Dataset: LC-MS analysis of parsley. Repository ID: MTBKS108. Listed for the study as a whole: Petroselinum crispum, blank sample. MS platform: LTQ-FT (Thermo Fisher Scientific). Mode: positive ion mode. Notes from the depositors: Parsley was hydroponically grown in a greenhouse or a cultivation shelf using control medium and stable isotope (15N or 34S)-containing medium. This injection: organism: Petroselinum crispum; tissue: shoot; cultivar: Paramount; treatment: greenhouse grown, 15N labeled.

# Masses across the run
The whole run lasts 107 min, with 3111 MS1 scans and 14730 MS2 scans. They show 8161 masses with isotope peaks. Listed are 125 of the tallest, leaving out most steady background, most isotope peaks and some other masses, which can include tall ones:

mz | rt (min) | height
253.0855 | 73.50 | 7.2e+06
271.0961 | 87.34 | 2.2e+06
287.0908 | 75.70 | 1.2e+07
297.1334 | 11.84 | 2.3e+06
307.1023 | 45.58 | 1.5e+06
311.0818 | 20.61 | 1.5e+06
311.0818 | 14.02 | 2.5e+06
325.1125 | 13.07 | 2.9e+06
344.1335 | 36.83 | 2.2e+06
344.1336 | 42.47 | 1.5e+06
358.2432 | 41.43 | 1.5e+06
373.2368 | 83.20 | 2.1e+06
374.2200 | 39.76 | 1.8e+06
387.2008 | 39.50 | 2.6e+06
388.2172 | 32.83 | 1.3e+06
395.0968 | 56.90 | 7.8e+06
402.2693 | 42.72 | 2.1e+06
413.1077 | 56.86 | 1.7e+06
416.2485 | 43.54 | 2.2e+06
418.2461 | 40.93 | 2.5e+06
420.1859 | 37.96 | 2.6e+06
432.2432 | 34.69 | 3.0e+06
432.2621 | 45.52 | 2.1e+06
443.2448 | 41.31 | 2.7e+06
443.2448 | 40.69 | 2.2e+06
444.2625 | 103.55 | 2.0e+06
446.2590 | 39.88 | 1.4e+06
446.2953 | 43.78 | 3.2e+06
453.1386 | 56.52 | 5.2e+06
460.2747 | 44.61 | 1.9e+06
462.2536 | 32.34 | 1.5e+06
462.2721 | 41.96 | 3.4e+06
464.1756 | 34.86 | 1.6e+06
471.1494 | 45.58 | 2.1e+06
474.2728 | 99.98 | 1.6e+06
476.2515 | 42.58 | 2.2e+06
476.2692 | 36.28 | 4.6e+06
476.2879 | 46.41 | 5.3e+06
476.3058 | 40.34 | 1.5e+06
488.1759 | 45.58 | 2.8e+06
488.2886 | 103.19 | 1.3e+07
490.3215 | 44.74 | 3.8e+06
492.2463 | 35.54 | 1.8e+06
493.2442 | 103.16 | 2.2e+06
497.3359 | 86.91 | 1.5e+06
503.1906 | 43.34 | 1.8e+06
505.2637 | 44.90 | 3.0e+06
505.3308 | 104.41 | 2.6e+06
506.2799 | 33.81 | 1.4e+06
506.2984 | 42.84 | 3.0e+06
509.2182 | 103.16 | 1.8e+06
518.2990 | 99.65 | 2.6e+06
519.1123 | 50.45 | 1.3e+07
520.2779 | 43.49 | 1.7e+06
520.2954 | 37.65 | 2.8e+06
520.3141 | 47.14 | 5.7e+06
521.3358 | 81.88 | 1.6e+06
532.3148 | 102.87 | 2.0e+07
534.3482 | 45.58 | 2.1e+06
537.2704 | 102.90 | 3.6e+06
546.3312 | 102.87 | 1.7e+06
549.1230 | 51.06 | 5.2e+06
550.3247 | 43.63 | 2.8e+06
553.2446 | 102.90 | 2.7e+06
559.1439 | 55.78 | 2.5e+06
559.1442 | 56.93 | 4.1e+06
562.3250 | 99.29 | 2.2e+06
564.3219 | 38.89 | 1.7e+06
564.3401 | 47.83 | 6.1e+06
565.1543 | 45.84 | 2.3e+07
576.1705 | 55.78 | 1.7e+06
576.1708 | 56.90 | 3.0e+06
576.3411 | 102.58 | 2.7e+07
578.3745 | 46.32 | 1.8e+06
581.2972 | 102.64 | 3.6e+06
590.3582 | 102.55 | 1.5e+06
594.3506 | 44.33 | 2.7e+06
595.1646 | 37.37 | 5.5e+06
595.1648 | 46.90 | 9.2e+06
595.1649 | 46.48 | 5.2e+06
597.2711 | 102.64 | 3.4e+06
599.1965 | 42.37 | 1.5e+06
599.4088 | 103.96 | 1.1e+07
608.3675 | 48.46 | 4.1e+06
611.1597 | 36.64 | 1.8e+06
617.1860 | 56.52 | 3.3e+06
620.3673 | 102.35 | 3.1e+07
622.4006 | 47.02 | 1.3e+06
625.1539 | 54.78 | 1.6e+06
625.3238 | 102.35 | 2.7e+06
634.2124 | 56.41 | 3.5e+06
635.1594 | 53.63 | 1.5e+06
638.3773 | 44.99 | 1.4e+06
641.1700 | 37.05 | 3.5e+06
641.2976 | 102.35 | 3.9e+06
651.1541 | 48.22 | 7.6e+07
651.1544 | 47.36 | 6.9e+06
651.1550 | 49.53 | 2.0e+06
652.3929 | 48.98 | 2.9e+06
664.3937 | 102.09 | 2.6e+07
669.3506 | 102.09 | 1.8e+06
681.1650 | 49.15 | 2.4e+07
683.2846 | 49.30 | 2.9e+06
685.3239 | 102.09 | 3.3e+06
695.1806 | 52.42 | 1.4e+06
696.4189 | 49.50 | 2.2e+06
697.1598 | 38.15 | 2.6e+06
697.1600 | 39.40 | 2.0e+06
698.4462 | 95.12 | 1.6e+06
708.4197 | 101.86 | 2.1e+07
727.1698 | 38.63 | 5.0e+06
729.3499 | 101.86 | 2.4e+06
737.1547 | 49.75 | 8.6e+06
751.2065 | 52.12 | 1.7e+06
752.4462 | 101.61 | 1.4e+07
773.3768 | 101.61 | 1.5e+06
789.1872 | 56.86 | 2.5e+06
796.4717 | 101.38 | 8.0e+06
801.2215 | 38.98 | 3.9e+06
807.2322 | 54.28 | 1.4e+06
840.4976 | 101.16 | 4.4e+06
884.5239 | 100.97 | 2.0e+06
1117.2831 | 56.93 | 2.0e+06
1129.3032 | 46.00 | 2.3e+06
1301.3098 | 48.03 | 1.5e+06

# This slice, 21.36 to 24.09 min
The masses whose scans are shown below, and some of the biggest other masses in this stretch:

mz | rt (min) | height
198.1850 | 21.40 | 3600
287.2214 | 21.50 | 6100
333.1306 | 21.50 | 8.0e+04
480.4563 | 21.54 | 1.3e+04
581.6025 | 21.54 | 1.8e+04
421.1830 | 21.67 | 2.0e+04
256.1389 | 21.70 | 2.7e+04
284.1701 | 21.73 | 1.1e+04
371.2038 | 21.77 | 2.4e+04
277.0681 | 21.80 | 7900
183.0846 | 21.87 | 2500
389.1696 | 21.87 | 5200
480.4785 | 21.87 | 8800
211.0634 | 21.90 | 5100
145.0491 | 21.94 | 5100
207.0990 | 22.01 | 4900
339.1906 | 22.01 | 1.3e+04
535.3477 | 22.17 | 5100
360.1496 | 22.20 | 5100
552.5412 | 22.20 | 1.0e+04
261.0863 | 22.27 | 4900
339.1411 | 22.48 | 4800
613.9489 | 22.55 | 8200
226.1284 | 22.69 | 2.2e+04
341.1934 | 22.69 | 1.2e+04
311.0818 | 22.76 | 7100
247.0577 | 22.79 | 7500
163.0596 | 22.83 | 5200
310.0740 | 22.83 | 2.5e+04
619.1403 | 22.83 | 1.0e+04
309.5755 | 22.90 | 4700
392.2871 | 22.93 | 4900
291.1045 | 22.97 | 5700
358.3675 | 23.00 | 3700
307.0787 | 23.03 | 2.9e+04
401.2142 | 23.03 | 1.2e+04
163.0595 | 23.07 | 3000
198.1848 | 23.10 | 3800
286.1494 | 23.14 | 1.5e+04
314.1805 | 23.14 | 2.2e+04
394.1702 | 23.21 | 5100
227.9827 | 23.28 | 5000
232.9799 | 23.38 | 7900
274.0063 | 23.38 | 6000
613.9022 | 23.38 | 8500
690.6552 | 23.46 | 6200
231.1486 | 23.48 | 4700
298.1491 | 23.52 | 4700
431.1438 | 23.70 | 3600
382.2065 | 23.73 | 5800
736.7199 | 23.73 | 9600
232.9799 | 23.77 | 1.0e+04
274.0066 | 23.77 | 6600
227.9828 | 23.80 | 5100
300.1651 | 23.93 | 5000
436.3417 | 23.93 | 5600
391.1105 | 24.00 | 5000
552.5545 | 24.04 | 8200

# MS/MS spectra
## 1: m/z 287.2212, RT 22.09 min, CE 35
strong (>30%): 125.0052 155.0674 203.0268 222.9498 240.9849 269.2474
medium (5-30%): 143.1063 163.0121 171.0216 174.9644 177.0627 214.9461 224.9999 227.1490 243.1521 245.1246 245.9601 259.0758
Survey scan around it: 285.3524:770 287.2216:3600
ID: Ion formula probably C16H31O4+. A better scan would help confirm this. Some main peaks are unassigned, so the spectrum may be mixed.

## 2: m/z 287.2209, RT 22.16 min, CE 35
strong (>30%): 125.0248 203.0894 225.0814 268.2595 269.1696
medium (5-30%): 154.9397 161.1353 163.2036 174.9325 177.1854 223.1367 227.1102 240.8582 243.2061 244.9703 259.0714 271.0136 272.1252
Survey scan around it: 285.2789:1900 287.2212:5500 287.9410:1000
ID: Ion formula probably C16H31O4+. A better scan would help confirm this. Some main peaks are unassigned, so the spectrum may be mixed.

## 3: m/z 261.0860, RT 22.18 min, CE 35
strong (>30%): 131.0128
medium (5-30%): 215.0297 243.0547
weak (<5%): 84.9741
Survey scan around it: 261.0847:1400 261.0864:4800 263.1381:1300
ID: Tentative formulas, best first: C13H13N2O4+, score 0.23. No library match.

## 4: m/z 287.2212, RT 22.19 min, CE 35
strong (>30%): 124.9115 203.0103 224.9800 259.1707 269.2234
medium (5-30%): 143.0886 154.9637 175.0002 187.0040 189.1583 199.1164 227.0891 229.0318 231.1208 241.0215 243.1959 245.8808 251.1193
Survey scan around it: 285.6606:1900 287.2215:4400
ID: Ion formula probably C16H31O4+. Some main peaks are unassigned, so the spectrum may be mixed.

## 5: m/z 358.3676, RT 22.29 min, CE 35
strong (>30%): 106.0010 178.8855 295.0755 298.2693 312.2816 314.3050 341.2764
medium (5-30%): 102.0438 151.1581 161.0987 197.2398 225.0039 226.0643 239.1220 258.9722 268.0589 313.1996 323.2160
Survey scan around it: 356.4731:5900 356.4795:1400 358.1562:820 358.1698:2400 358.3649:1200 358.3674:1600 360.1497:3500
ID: Ion formula probably C22H48NO2+. Some main peaks are unassigned, so the spectrum may be mixed. The spectrum may be mixed.

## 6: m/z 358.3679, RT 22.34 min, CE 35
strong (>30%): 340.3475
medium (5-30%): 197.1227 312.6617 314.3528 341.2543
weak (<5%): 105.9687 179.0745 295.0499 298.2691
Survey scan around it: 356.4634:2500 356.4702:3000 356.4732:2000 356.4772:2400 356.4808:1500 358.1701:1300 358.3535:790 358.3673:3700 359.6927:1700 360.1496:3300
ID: Ion formula probably C22H48NO2+. Some main peaks are unassigned, so the spectrum may be mixed.

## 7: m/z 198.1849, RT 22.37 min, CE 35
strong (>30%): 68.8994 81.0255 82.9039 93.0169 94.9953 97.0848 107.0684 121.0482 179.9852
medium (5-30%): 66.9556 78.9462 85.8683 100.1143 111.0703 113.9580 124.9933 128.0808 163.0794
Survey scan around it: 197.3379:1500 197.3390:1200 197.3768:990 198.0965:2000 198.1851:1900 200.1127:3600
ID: Ion formula probably C12H24NO+. Some main peaks are unassigned, so the spectrum may be mixed. The spectrum may be mixed.

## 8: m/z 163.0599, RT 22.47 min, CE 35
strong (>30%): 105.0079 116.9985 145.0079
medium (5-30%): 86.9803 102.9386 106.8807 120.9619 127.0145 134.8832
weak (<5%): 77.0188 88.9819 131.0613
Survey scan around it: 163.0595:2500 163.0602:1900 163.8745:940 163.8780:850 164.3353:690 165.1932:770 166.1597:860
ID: Ion formula probably C6H11O5+. This ion alone may not settle the call. Some main peaks are unassigned, so the spectrum may be mixed.

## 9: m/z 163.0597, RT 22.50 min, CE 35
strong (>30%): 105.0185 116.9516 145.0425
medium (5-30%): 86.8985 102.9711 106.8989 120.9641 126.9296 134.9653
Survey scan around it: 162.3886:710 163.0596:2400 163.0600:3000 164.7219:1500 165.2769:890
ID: Ion formula probably C6H11O5+. This ion alone may not settle the call. Some main peaks are unassigned, so the spectrum may be mixed. The spectrum may be mixed.

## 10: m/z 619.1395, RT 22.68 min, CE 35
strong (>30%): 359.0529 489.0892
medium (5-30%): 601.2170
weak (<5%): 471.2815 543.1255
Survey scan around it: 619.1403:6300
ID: Tentative formulas, best first: C23H33NaO16P+, score 0.39. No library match.

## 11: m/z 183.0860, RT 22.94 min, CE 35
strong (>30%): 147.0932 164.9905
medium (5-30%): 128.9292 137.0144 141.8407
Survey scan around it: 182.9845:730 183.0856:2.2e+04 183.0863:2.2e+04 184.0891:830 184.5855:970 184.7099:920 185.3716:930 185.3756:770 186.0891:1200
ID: Ion formula probably C6H15O6+. Some main peaks are unassigned, so the spectrum may be mixed. The spectrum may be mixed.

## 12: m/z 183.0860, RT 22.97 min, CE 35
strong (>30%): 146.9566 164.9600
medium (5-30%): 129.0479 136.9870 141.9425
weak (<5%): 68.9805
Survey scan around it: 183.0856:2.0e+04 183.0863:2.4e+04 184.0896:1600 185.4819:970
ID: Ion formula probably C6H15O6+. Some main peaks are unassigned, so the spectrum may be mixed.

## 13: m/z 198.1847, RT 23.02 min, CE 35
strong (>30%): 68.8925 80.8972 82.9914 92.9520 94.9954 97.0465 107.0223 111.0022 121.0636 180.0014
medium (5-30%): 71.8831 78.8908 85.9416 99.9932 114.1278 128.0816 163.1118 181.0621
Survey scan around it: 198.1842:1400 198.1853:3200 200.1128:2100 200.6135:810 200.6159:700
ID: No formula scored well. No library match.

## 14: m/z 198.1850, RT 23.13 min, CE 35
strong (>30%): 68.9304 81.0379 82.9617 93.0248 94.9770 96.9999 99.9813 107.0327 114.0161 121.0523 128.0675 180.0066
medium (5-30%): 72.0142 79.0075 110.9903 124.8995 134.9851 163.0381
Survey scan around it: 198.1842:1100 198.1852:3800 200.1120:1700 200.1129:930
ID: Ion formula probably C12H24NO+. Some main peaks are unassigned, so the spectrum may be mixed.

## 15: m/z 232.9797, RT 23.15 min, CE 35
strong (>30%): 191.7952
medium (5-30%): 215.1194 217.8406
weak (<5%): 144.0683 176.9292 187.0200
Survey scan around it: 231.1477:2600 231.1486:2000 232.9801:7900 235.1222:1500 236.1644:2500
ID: Likely inorganic or metal-containing ion. A better scan would help confirm this. Estimated probability 0.78.

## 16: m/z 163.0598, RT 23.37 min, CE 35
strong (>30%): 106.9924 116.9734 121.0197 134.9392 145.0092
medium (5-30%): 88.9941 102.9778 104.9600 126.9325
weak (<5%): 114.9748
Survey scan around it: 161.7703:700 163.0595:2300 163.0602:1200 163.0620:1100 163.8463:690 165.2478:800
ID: Ion formula probably C6H11O5+. This ion alone may not settle the call. Some main peaks are unassigned, so the spectrum may be mixed. The spectrum may be mixed.

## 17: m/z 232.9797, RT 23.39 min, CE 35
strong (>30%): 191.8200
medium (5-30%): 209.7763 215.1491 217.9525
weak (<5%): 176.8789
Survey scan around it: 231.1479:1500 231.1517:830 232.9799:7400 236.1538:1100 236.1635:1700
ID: Likely inorganic or metal-containing ion. A better scan would help confirm this. Estimated probability 0.78.

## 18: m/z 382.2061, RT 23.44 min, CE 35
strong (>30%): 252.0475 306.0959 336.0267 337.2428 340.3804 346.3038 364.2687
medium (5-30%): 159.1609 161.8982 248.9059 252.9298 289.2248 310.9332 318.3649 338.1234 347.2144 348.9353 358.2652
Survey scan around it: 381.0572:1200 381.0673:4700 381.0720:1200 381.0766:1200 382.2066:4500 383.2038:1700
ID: No formula scored well. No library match.

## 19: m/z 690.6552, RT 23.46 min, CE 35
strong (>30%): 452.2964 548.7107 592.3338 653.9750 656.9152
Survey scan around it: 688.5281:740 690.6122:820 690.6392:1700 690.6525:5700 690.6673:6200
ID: Likely inorganic or metal-containing ion. Estimated probability 0.65. The spectrum may be mixed.

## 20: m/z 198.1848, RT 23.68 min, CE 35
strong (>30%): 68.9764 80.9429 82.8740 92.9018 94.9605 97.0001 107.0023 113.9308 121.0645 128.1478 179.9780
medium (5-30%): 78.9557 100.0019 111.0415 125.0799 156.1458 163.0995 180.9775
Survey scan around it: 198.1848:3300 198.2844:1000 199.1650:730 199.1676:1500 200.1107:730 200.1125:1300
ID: Ion formula probably C12H24NO+. Some main peaks are unassigned, so the spectrum may be mixed.

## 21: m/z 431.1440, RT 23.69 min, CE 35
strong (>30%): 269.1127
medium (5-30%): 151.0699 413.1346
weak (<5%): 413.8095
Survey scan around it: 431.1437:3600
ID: Tentative formulas, best first: C23H28O4PS+, score 0.09. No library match.

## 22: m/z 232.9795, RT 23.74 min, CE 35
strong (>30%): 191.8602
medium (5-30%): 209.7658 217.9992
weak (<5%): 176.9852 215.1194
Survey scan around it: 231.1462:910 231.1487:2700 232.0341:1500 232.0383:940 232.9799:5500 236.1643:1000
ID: Likely inorganic or metal-containing ion. Estimated probability 0.80.

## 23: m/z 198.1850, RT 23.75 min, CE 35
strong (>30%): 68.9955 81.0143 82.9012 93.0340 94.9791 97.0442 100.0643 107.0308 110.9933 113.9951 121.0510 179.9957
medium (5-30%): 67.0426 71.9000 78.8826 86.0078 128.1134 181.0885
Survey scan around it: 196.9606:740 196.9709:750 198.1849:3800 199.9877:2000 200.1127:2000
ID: Ion formula probably C12H24NO+. Some main peaks are unassigned, so the spectrum may be mixed.

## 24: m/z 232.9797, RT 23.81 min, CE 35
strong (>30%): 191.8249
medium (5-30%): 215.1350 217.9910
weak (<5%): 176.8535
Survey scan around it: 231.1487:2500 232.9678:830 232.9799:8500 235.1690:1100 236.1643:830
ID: Likely inorganic or metal-containing ion. Estimated probability 0.80.

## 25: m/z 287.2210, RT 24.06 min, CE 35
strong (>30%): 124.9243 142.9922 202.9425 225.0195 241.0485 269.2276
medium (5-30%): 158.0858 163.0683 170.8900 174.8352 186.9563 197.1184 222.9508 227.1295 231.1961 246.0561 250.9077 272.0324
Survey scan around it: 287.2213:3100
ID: No formula scored well. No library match.

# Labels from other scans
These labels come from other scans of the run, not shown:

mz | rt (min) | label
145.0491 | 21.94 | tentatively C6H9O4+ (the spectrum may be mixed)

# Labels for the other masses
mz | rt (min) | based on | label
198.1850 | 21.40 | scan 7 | tentatively C12H24NO+ (the spectrum may be mixed)
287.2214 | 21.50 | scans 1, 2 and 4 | tentatively C16H31O4+ (the spectrum may be mixed)
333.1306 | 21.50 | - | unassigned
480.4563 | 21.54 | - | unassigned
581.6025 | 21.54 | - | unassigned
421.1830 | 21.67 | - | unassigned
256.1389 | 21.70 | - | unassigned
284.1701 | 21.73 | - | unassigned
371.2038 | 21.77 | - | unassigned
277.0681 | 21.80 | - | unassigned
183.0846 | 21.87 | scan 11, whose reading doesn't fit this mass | unassigned
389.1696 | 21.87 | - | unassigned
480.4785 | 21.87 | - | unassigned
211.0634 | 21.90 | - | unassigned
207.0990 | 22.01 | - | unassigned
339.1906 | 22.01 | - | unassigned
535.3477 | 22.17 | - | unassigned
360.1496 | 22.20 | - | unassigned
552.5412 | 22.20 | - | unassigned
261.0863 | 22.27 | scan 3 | unassigned
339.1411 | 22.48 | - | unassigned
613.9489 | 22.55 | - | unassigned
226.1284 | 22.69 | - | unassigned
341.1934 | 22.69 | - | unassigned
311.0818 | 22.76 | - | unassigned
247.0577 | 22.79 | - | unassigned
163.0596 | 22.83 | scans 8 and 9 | tentatively C6H11O5+ (the spectrum may be mixed)
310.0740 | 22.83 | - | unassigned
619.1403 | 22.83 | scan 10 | unassigned
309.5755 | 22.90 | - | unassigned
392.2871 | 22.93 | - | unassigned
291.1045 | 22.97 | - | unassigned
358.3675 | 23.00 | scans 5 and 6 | tentatively C22H48NO2+ (the spectrum may be mixed)
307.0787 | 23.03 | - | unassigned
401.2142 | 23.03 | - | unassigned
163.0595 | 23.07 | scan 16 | tentatively C6H11O5+ (the spectrum may be mixed)
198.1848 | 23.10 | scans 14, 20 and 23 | tentatively C12H24NO+ (the spectrum may be mixed)
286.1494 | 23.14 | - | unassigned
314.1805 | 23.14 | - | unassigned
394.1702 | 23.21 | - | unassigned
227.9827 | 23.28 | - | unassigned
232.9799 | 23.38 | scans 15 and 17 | probably an inorganic or metal-containing ion
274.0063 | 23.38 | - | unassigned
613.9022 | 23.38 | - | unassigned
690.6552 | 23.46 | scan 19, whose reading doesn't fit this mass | unassigned
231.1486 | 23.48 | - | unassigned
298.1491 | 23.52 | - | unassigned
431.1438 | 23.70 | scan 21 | unassigned
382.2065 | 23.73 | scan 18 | unassigned
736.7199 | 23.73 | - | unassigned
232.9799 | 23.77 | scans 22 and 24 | probably an inorganic or metal-containing ion
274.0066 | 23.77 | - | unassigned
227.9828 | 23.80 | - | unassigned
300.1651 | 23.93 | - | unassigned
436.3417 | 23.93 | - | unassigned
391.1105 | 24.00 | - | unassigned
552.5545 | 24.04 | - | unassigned